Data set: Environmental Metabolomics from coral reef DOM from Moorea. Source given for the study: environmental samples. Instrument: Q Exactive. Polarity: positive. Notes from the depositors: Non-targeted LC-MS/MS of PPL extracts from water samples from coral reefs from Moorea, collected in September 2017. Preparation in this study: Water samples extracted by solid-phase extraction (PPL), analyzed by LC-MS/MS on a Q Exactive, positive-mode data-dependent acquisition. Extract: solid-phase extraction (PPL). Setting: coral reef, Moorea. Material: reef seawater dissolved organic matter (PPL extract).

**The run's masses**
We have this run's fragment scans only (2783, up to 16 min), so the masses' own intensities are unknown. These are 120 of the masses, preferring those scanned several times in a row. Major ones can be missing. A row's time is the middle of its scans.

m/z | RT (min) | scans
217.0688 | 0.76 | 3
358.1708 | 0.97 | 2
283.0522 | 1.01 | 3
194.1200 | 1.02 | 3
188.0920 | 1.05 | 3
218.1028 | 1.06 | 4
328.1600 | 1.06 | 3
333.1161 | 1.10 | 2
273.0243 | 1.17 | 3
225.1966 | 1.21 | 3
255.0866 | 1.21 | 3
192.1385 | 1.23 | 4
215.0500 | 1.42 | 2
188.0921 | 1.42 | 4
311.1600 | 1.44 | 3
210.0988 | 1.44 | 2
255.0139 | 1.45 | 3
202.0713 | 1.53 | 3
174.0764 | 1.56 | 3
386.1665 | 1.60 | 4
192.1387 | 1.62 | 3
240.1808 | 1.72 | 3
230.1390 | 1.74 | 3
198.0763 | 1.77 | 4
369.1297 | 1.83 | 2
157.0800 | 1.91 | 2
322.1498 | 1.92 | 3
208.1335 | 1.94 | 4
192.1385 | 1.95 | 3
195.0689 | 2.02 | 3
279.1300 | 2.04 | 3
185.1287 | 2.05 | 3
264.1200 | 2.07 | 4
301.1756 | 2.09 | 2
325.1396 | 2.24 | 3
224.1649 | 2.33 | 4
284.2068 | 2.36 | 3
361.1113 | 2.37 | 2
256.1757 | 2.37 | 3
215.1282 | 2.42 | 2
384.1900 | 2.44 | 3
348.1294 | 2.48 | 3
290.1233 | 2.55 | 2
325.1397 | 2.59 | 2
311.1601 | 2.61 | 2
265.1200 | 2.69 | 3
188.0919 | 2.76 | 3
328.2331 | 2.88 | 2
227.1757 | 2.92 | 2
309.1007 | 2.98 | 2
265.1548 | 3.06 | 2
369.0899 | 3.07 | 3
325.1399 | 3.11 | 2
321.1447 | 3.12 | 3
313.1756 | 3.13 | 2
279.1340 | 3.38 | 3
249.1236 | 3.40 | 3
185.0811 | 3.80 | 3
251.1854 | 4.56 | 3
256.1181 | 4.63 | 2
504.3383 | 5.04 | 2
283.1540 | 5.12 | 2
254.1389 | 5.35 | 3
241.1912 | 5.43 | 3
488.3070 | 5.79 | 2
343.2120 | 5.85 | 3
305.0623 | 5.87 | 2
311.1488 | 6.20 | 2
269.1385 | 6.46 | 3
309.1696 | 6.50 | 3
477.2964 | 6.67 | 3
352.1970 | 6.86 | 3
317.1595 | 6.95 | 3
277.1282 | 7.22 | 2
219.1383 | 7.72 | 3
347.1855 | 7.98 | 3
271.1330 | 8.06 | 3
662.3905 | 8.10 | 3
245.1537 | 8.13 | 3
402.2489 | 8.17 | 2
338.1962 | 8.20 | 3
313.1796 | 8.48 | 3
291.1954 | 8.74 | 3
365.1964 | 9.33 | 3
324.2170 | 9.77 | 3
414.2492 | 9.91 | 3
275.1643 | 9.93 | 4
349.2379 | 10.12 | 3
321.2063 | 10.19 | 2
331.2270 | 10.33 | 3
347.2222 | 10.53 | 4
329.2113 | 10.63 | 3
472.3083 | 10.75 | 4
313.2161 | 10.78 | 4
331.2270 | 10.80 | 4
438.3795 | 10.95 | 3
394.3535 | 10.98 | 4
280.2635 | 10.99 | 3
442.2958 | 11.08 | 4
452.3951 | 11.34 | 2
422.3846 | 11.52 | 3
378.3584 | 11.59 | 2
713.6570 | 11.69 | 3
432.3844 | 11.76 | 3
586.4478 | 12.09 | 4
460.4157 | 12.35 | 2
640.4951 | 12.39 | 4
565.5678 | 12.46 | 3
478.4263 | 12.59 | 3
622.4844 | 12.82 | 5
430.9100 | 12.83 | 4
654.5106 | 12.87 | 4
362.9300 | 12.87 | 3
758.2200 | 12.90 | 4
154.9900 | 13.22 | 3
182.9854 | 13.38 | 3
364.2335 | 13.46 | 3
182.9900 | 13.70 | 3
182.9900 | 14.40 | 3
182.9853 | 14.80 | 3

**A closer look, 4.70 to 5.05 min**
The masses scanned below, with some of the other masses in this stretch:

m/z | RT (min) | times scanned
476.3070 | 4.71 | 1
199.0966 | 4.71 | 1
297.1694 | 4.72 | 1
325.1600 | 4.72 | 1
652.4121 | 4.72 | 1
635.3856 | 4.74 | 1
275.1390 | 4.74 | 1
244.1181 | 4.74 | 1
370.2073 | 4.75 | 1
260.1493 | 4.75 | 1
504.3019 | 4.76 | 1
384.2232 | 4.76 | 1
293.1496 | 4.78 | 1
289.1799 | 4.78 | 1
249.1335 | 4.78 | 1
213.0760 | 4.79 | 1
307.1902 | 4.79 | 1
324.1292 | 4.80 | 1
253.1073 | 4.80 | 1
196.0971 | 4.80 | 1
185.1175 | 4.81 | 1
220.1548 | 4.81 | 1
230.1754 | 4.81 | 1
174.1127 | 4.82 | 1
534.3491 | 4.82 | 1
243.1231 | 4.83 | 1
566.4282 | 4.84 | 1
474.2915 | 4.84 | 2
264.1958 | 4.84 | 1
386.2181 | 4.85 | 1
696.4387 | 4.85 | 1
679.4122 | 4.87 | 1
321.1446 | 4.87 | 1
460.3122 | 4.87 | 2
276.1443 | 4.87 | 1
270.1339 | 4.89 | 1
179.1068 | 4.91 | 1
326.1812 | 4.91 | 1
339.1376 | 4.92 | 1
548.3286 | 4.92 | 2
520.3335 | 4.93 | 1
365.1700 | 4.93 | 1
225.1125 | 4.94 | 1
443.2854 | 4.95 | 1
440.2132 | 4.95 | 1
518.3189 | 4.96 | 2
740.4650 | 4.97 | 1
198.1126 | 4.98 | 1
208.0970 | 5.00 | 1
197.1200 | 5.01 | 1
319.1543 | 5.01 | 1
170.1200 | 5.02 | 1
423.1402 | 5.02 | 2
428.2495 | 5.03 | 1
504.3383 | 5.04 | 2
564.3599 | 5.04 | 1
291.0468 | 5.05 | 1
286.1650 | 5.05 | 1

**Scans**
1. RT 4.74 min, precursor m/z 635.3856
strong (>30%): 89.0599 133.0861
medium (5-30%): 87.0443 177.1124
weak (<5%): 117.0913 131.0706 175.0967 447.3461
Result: [M+H]+ of C28H58O15, probably HO-PEG14-OH, OCCOCCOCCOCCOCCOCCOCCOCCOCCOCCOCCOCCOCCOCCO. Estimated probability 0.83.
Possible structures for C28H58O15 [M+H]+ (probability):
HO-PEG14-OH, OCCOCCOCCOCCOCCOCCOCCOCCOCCOCCOCCOCCOCCOCCO: 0.83
other: 0.17

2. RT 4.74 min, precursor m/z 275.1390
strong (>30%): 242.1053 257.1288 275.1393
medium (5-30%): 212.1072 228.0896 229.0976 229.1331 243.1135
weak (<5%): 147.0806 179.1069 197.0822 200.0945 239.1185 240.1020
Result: Ion C15H19N2O3+, likely [M+H]+ of C15H18N2O3; structure open. Estimated probability 0.94.

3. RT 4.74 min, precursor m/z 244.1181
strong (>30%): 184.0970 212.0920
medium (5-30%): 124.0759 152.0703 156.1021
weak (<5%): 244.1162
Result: Ion formula C11H18NO5+; adduct and structure open. Estimated probability 1.00.

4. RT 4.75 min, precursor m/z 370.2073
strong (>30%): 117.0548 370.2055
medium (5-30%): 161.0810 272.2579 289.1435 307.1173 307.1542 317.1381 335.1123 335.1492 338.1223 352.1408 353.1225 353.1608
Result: Ion C15H32NO9+, likely [M+NH4]+ of C15H28O9; structure open. Estimated probability 0.94.
Possible structures for C15H28O9 [M+NH4]+ (probability):
COC(=O)CCOCCOCCOCCOCCOCC(=O)OC: 0.05
COC(=O)COCCOCCOCCOCCOCCOC(C)=O: 0.05
COC(=O)CCOCCOCCOCCOCCOCCC(=O)O: 0.04
other: 0.86

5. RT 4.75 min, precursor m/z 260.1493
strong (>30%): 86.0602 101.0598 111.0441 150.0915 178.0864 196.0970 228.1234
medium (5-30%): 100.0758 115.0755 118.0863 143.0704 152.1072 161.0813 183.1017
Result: Ion formula C12H22NO5+; adduct and structure open. Estimated probability 1.00.

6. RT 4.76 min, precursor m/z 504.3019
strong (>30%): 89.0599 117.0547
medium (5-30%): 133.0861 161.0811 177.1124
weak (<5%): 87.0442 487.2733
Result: [M+NH4]+ of C21H42O12, probably COC(=O)COCCOCCOCCOCCOCCOCCOCCOCCOCCO. Estimated probability 0.78.
Possible structures for C21H42O12 [M+NH4]+ (probability):
COC(=O)COCCOCCOCCOCCOCCOCCOCCOCCOCCO: 0.78
other: 0.22

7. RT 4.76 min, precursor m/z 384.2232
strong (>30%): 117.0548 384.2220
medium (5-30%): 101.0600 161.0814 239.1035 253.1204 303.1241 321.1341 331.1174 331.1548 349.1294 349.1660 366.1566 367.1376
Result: Ion C16H34NO9+, likely [M+NH4]+ of C16H30O9; structure open. Estimated probability 0.78.

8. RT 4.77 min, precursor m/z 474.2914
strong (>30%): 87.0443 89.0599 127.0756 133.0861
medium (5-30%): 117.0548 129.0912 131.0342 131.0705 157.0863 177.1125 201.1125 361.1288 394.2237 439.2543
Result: Ion C20H44NO11+, likely [M+NH4]+ of C20H40O11; structure open. Estimated probability 0.93.

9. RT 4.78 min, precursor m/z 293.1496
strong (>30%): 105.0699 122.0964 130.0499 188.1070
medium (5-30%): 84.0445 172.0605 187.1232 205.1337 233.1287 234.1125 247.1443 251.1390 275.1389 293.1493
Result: Precursor loses C2H2O to 251.1390, CH2O2 to 247.1443, C2H4O2 to 233.1287. [M+H]+ of C15H20N2O4, probably 2-acetamido-5-oxo-5-(2-phenylethylamino)pentanoic acid, CC(=O)NC(CCC(=O)NCCc1ccccc1)C(=O)O. Estimated probability 0.70. Class: Carboxylic acids and derivatives.
Possible structures for C15H20N2O4 [M+H]+ (probability):
2-acetamido-5-oxo-5-(2-phenylethylamino)pentanoic acid, CC(=O)NC(CCC(=O)NCCc1ccccc1)C(=O)O: 0.70
other: 0.30

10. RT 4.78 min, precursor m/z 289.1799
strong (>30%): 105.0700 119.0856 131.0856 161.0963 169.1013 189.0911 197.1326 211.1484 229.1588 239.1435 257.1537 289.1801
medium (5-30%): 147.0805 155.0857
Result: Ion formula C18H25O3+; adduct and structure open. Estimated probability 1.00.

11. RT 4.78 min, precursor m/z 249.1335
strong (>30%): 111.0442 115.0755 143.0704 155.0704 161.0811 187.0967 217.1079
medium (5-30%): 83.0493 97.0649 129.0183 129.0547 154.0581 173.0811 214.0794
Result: Ion C11H21O6+, likely [M+H]+ of C11H20O6; structure open. Estimated probability 0.98.
Possible structures for C11H20O6 [M+H]+ (probability):
6-O-[2-(2-hydroxyethoxy)ethyl] 1-O-methyl hexanedioate, COC(=O)CCCCC(=O)OCCOCCO (in silico): 0.13
O=C(O)CCCCCC(=O)OCCOCCO (in silico): 0.04
other: 0.83

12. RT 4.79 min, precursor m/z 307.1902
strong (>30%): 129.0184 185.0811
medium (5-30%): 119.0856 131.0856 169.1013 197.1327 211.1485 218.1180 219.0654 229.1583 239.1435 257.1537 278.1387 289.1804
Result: Ion formula C18H27O4+; adduct and structure open. Another ion of the same compound would help confirm this. Estimated probability 0.93.

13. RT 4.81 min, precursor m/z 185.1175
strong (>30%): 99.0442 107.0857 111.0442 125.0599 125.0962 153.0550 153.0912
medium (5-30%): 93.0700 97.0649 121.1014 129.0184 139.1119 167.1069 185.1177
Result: Ion formula C10H17O3+; adduct and structure open. Estimated probability 0.99.

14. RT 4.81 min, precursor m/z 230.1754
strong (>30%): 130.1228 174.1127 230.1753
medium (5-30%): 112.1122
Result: Precursor loses C4H8 to 174.1127. [M+H]+ of C12H23NO3, probably Icaridin, CCC(C)OC(=O)N1CCCCC1CCO. Estimated probability 0.81.
Possible structures for C12H23NO3 [M+H]+ (probability):
Icaridin, CCC(C)OC(=O)N1CCCCC1CCO: 0.81
other: 0.19

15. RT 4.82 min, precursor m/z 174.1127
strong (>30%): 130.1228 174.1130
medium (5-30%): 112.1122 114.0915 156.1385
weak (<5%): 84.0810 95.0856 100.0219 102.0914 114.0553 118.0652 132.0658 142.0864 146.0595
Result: Ion formula C8H16NO3+; adduct and structure open. Possibly formed in the source. Estimated probability 1.00.

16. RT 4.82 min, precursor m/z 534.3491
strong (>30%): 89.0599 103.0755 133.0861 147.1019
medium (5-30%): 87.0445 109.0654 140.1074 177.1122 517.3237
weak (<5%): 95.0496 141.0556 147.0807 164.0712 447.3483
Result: Precursor loses NH3 to 517.3237. [M+NH4]+ of C23H48O12, probably COCCOCCOCCOCCOCCOCCOCCOCCOCCOCCOCCO. Estimated probability 0.75.
Possible structures for C23H48O12 [M+NH4]+ (probability):
COCCOCCOCCOCCOCCOCCOCCOCCOCCOCCOCCO: 0.75
other: 0.25

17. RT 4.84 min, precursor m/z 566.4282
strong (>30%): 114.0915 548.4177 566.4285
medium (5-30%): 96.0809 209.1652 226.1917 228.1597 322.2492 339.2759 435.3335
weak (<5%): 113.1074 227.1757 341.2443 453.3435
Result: Precursor loses H2O to 548.4177. [M+H]+ of C30H55N5O5; best candidate, uncertain: O=C1CCCCCNC(=O)CCCCCNC(=O)CCCCCNC(=O)CCCCCNC(=O)CCCCCN1. Estimated probability 0.58.
Possible structures for C30H55N5O5 [M+H]+ (probability):
O=C1CCCCCNC(=O)CCCCCNC(=O)CCCCCNC(=O)CCCCCNC(=O)CCCCCN1: 0.58
other: 0.42

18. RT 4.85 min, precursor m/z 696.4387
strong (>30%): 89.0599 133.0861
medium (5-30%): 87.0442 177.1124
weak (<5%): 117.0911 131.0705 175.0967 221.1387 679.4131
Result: [M+NH4]+ of C30H62O16, probably HO-PEG15-OH, OCCOCCOCCOCCOCCOCCOCCOCCOCCOCCOCCOCCOCCOCCOCCO. Estimated probability 0.89.
Possible structures for C30H62O16 [M+NH4]+ (probability):
HO-PEG15-OH, OCCOCCOCCOCCOCCOCCOCCOCCOCCOCCOCCOCCOCCOCCOCCO: 0.89
other: 0.11

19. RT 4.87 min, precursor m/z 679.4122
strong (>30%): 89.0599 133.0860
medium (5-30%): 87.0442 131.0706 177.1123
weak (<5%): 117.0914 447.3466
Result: Elutes with scan 18, and together they fit one molecule, C30H62O16, as [M+NH4]+ there and [M+H]+ here. [M+H]+ of C30H62O16, probably HO-PEG15-OH, OCCOCCOCCOCCOCCOCCOCCOCCOCCOCCOCCOCCOCCOCCOCCO. Estimated probability 0.86.
Possible structures for C30H62O16 [M+H]+ (probability):
HO-PEG15-OH, OCCOCCOCCOCCOCCOCCOCCOCCOCCOCCOCCOCCOCCOCCOCCO: 0.86
other: 0.14

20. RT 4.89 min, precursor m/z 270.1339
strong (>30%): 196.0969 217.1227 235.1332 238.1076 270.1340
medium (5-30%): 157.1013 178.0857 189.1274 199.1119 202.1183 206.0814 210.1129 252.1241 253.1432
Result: Precursor loses H2O to 252.1241, CH4O to 238.1076, C2H4O2 to 210.1129. Ion formula C13H20NO5+; adduct and structure open. A better scan would help confirm this. Estimated probability 0.98.

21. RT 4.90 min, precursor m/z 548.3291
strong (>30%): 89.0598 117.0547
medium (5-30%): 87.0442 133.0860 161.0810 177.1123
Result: [M+NH4]+ of C23H46O13, probably COC(=O)COCCOCCOCCOCCOCCOCCOCCOCCOCCOCCO. Estimated probability 0.73. Class: Carboxylic acids and derivatives.
Possible structures for C23H46O13 [M+NH4]+ (probability):
COC(=O)COCCOCCOCCOCCOCCOCCOCCOCCOCCOCCO: 0.73
O=C(O)CCOCCOCCOCCOCCOCCOCCOCCOCCOCCOCCO: 0.04
other: 0.23

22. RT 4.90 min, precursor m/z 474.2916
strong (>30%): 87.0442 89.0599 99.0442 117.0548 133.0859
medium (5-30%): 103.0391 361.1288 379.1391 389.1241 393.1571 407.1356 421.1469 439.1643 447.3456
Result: Ion C20H44NO11+, likely [M+NH4]+ of C20H40O11; structure open. A better scan would help confirm this. Estimated probability 0.92.
Possible structures for C20H40O11 [M+NH4]+ (probability):
COC(=O)CCOCCOCCOCCOCCOCCOCCOCCOCCO: 0.40
other: 0.60

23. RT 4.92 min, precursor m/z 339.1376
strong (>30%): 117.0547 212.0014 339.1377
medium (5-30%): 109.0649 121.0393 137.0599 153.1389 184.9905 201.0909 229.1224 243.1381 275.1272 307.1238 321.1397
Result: Fragments with one fitting formula: 153.1389 C9H17N2+, 137.0599 C8H9O2+, 121.0393 C6H5N2O+, 117.0547 C5H9O3+, 109.0649 C7H9O+. No formula scored well. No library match.

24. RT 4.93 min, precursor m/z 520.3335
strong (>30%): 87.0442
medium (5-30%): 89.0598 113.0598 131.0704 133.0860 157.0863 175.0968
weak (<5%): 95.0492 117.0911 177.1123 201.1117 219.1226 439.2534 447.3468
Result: [M+NH4]+ of C22H46O12, probably undecaethylene glycol, OCCOCCOCCOCCOCCOCCOCCOCCOCCOCCOCCO. Estimated probability 0.71.
Possible structures for C22H46O12 [M+NH4]+ (probability):
undecaethylene glycol, OCCOCCOCCOCCOCCOCCOCCOCCOCCOCCOCCO: 0.71
other: 0.29

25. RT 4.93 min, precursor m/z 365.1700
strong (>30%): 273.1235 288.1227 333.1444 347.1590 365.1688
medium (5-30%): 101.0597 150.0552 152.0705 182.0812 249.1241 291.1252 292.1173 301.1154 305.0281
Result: Likely metal adduct ion. Estimated probability 0.51.

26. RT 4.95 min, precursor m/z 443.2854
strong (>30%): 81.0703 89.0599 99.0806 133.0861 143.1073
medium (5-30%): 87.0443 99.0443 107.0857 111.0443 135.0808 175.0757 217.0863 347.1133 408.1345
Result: Ion C20H43O10+, likely [M+H]+ of C20H42O10; structure open. A better scan would help confirm this. Estimated probability 0.87.
Possible structures for C20H42O10 [M+H]+ (probability):
CCC(CO)(COCCOCCOCCO)COCCOCCOCCOCCO (in silico): 0.07
CCC(COCCOCCO)(COCCOCCO)COCCOCCOCCO: 0.05
CCC(O)COCCOCCOCCOCCOCCOCCOCCOCCO: 0.03
OCCOCCOCCOCCOCCCCC(O)COCCOCCOCCO (in silico): 0.03
other: 0.82

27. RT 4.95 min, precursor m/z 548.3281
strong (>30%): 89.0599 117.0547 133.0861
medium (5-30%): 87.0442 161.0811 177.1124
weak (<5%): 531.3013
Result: [M+NH4]+ of C23H46O13, probably COC(=O)COCCOCCOCCOCCOCCOCCOCCOCCOCCOCCO. Estimated probability 0.73.
Possible structures for C23H46O13 [M+NH4]+ (probability):
COC(=O)COCCOCCOCCOCCOCCOCCOCCOCCOCCOCCO: 0.73
O=C(O)CCOCCOCCOCCOCCOCCOCCOCCOCCOCCOCCO: 0.04
other: 0.23

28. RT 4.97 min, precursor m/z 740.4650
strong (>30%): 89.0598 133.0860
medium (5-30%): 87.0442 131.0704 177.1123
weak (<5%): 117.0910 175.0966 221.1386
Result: [M+NH4]+ of C32H66O17, probably HO-PEG16-OH, OCCOCCOCCOCCOCCOCCOCCOCCOCCOCCOCCOCCOCCOCCOCCOCCO. Estimated probability 0.84.
Possible structures for C32H66O17 [M+NH4]+ (probability):
HO-PEG16-OH, OCCOCCOCCOCCOCCOCCOCCOCCOCCOCCOCCOCCOCCOCCOCCOCCO: 0.84
other: 0.16

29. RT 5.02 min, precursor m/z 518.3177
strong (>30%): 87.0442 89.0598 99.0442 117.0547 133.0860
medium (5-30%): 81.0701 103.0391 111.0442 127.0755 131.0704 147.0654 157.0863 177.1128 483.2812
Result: Ion C22H48NO12+, likely [M+NH4]+ of C22H44O12; structure open. Estimated probability 0.89.

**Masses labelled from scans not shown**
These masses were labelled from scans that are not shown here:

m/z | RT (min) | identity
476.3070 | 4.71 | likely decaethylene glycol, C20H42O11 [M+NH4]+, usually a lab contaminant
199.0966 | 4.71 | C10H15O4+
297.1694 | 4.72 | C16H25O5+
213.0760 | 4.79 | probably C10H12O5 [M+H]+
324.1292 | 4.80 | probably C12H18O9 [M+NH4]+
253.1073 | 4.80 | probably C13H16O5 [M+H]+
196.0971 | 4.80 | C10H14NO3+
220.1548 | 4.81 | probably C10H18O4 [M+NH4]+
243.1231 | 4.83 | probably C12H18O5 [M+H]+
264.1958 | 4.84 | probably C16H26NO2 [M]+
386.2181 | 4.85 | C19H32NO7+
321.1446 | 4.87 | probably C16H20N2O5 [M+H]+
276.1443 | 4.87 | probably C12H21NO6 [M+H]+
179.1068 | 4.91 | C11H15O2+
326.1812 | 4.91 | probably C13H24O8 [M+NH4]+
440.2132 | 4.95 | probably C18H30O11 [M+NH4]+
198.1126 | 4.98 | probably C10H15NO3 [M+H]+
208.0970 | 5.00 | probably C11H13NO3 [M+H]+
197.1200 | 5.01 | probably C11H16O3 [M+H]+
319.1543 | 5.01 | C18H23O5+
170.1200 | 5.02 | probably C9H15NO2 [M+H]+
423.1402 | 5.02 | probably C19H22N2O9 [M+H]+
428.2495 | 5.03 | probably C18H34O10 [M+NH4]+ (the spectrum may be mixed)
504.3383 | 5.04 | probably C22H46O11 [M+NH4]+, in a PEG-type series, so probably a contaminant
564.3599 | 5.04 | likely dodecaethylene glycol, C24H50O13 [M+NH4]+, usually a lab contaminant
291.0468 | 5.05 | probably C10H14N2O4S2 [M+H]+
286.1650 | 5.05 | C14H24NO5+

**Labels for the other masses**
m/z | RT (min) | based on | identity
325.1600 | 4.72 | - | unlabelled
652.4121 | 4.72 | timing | probably [M+NH4]+ of the molecule that gives 635.3856 (likely HO-PEG14-OH), usually a lab contaminant
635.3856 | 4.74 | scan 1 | likely HO-PEG14-OH, C28H58O15 [M+H]+, usually a lab contaminant
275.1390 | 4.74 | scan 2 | probably C15H18N2O3 [M+H]+
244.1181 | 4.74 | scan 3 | C11H18NO5+
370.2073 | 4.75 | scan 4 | probably C15H28O9 [M+NH4]+
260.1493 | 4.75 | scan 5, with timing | probably [M+NH4]+ of the molecule that gives 243.1231 (C12H18O5)
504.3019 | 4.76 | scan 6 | likely COC(=O)COCCOCCOCCOCCOCCOCCOCCOCCOCCO, C21H42O12 [M+NH4]+, usually a lab contaminant
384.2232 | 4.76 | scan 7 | probably C16H30O9 [M+NH4]+
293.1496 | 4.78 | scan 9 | likely 2-acetamido-5-oxo-5-(2-phenylethylamino)pentanoic acid, C15H20N2O4 [M+H]+
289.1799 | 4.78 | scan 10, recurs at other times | C18H25O3+ (perhaps background, or a peak's tail)
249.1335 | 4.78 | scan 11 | probably C11H20O6 [M+H]+
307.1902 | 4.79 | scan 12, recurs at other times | probably C18H27O4+ (perhaps background, or a peak's tail)
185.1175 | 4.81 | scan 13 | C10H17O3+
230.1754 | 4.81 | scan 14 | likely Icaridin, C12H23NO3 [M+H]+
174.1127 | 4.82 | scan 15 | C8H16NO3+
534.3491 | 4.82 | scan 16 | likely COCCOCCOCCOCCOCCOCCOCCOCCOCCOCCOCCO, C23H48O12 [M+NH4]+, usually a lab contaminant
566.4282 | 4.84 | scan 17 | tentatively O=C1CCCCCNC(=O)CCCCCNC(=O)CCCCCNC(=O)CCCCCNC(=O)CCCCCN1, C30H55N5O5 [M+H]+, usually a lab contaminant
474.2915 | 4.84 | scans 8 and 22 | probably C20H40O11 [M+NH4]+
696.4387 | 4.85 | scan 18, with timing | probably [M+NH4]+ of the molecule that gives 679.4122 (likely HO-PEG15-OH), usually a lab contaminant
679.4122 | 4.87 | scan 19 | likely HO-PEG15-OH, C30H62O16 [M+H]+, usually a lab contaminant
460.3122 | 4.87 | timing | probably [M+NH4]+ of the molecule that gives 443.2854 (C20H42O10)
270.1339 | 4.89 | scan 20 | probably C13H20NO5+
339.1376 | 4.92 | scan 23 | unlabelled
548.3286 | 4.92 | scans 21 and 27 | likely COC(=O)COCCOCCOCCOCCOCCOCCOCCOCCOCCOCCO, C23H46O13 [M+NH4]+, usually a lab contaminant
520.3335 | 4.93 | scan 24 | likely undecaethylene glycol, C22H46O12 [M+NH4]+, usually a lab contaminant
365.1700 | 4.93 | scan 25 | probably a metal adduct ion
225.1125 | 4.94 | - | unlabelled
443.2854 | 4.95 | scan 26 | probably C20H42O10 [M+H]+
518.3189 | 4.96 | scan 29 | probably C22H44O12 [M+NH4]+
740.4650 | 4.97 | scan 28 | likely HO-PEG16-OH, C32H66O17 [M+NH4]+, usually a lab contaminant

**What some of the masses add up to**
- At 4.74 min, 2 masses probably come from one molecule, likely HO-PEG14-OH (C28H58O15), usually a lab contaminant: 635.3856 [M+H]+ and 652.4121 [M+NH4]+.
- At 4.83 min, 2 masses probably come from one molecule, C12H18O5: 243.1231 [M+H]+ and 260.1493 [M+NH4]+.
- At 4.87 min, 2 masses probably come from one molecule, likely HO-PEG15-OH (C30H62O16), usually a lab contaminant: 679.4122 [M+H]+ and 696.4387 [M+NH4]+.
- At 4.95 min, 2 masses probably come from one molecule, C20H42O10: 443.2854 [M+H]+ and 460.3122 [M+NH4]+.